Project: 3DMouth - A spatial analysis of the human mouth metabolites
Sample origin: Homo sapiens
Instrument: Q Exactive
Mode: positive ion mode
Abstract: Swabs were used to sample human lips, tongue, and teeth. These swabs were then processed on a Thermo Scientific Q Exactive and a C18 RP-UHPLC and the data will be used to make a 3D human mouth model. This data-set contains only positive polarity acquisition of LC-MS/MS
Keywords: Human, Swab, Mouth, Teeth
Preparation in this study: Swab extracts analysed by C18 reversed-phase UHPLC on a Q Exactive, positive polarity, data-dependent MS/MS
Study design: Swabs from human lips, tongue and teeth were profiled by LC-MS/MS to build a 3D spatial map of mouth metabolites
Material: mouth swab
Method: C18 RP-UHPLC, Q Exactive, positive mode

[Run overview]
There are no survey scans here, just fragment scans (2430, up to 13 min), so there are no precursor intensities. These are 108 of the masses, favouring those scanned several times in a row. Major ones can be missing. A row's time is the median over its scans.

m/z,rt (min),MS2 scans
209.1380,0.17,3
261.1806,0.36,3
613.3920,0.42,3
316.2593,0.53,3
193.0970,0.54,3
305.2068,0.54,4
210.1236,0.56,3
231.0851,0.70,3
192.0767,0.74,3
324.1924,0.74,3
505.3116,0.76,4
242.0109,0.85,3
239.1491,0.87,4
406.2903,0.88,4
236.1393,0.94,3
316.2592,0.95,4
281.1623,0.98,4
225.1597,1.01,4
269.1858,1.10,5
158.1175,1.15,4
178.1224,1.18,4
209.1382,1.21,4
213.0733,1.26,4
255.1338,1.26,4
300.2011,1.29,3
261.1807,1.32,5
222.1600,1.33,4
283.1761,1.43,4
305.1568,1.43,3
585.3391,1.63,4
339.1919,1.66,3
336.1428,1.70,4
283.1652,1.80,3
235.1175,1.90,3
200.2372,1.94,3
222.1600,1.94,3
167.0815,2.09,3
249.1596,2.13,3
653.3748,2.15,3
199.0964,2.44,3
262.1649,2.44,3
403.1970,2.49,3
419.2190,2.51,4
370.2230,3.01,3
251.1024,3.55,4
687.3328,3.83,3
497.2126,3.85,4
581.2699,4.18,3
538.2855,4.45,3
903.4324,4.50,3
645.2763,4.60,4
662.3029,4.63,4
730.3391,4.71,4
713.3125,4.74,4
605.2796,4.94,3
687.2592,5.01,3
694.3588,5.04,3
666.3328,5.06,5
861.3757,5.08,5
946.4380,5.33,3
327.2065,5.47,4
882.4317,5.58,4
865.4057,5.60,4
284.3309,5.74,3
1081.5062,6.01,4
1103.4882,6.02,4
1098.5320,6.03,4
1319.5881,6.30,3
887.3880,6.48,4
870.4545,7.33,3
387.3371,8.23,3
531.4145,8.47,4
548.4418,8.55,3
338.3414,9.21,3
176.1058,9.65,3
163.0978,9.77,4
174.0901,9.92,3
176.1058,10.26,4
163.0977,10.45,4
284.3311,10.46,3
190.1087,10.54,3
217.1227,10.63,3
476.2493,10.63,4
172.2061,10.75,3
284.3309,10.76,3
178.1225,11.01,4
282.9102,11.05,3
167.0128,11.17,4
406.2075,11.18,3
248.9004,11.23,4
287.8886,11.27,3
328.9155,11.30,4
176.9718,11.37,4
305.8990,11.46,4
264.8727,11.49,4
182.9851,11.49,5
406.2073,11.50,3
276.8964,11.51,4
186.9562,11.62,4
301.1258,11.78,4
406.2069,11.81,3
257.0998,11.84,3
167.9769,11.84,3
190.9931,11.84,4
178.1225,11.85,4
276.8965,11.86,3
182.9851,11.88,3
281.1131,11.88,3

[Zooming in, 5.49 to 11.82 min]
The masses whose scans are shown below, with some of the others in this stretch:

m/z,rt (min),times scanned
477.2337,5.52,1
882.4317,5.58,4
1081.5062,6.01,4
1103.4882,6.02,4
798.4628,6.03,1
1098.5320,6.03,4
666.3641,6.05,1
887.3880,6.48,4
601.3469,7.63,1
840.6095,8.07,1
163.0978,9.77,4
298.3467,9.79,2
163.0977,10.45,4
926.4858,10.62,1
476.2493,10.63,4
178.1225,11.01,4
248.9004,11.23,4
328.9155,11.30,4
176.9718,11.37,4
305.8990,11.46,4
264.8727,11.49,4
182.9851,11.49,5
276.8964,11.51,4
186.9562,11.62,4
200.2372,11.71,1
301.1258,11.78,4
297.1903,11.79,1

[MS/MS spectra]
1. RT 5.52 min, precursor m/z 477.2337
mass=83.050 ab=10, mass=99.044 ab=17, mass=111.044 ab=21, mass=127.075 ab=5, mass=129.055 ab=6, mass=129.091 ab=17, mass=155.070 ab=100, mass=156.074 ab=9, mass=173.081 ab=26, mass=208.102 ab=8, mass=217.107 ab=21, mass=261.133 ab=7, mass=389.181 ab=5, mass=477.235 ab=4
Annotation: Ion C22H37O11+, likely [M+H]+ of C22H36O11; structure open. Confidence 0.77.
Possible structures for C22H36O11 [M+H]+ (probability): O=C1CCCCC(=O)OCCOCCOC(=O)CCCCC(=O)OCCOCCOCCO1 (in silico) (0.20); something else (0.80)
Peak formulas, by exact mass: 83.050 C5H7O+; 99.044 C5H7O2+; 111.044 C6H7O2+; 127.075 C7H11O2+; 129.055 C6H9O3+; 129.091 C7H13O2+; 173.081 C8H13O4+; 217.107 C10H17O5+; 261.133 C12H21O6+; 389.181 C18H29O9+ loss of C4H8O2; 477.235 precursor

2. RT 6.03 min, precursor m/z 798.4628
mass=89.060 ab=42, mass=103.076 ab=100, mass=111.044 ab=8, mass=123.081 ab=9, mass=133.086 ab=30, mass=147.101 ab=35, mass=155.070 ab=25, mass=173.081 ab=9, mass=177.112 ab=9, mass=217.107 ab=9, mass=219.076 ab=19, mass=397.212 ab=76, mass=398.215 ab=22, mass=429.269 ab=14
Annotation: Small ions: 89.060 C4H9O2+.

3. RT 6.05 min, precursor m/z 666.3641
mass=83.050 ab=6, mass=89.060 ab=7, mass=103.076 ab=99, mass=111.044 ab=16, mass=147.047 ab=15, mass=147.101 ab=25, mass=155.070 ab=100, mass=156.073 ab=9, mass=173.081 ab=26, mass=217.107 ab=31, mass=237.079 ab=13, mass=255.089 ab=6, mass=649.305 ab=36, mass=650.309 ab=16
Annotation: Ion formula probably C27H56NO17+. Confidence 0.55.
Peak formulas, by exact mass: 83.050 C5H7O+; 89.060 C4H9O2+; 103.076 C5H11O2+; 111.044 C6H7O2+; 147.101 C7H15O3+; 173.081 C8H13O4+; 217.107 C10H17O5+

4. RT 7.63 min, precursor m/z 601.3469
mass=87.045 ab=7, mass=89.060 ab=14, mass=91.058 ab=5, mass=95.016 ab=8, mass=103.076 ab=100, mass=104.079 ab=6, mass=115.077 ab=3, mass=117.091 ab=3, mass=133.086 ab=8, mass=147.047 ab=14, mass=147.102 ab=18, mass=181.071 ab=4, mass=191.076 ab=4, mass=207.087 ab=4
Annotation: Small ions: 89.060 C4H9O2+, 87.045 C4H7O2+.

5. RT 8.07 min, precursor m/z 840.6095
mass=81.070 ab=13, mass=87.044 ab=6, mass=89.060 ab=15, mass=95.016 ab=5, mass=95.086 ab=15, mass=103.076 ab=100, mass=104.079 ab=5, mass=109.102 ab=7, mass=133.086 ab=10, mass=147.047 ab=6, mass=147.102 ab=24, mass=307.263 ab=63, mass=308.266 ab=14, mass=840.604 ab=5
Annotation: Small ions: 89.060 C4H9O2+, 87.044 C4H7O2+.

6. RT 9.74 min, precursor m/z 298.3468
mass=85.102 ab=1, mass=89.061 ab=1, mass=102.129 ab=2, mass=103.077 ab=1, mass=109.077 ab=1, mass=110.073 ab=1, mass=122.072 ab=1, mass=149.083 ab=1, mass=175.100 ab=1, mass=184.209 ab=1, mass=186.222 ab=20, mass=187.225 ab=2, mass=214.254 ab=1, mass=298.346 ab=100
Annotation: The ion is C20H44N+. A better scan would help confirm this. Confidence 0.97.
Peak formulas, by exact mass: 102.129 C6H16N+; 186.222 C12H28N+; 298.346 precursor

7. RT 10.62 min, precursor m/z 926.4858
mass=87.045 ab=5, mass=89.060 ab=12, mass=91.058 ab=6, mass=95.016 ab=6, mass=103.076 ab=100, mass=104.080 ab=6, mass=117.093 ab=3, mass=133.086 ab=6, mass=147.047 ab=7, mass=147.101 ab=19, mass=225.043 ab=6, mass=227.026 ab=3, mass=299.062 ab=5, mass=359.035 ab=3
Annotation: Small ions: 89.060 C4H9O2+, 87.045 C4H7O2+.

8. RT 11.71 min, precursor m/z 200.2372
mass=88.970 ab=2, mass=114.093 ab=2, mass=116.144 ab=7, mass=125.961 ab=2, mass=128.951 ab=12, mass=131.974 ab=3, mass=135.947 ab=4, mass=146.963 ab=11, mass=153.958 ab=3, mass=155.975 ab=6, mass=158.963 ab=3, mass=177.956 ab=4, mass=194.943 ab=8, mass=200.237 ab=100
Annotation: Likely inorganic or metal-containing ion. A better scan would help confirm this. Confidence 0.75.

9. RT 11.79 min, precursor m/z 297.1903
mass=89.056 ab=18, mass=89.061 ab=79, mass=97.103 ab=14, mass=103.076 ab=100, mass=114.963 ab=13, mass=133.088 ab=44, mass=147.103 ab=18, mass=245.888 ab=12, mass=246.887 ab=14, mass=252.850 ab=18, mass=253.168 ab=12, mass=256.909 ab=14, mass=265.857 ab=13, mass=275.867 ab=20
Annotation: Tentatively hexaethylene glycol monomethyl ether, COCCOCCOCCOCCOCCOCCO (C13H28O7, [M+H]+). Confidence 0.51.
Possible structures for C13H28O7 [M+H]+ (probability): hexaethylene glycol monomethyl ether, COCCOCCOCCOCCOCCOCCO (0.51); something else (0.49)
Peak formulas, by exact mass: 89.061 C4H9O2+; 97.103 C7H13+; 103.076 C5H11O2+; 133.088 C6H13O3+; 147.103 C7H15O3+; 253.168 C11H25O6+ loss of C2H4O

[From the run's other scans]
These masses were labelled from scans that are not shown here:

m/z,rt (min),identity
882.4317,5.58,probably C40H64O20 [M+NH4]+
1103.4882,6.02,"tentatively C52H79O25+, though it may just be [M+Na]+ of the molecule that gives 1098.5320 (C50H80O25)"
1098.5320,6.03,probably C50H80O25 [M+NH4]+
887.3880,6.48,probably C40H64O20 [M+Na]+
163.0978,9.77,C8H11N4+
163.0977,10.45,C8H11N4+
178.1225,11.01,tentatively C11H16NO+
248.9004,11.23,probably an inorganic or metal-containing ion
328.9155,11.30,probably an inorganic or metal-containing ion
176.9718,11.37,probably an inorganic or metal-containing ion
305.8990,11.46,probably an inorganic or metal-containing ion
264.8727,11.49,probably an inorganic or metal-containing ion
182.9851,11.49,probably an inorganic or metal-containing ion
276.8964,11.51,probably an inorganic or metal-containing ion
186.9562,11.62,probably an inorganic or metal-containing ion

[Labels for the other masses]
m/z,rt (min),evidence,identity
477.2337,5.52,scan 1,probably C22H36O11 [M+H]+
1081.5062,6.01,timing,probably [M+H]+ of the molecule that gives 1098.5320 (C50H80O25)
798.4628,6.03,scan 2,unknown
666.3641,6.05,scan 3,tentatively C27H56NO17+
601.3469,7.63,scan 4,unknown
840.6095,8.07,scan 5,unknown
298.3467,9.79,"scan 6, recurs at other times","probably C20H44N+ (perhaps background, or a peak's tail)"
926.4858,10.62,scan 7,unknown
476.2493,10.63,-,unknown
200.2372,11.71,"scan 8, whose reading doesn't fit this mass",unknown
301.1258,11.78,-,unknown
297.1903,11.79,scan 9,"tentatively hexaethylene glycol monomethyl ether, C13H28O7 [M+H]+, usually a lab contaminant"

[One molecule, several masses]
- At 6.03 min, 2 masses probably come from one molecule, C50H80O25: 1098.5320 [M+NH4]+ and 1081.5062 [M+H]+.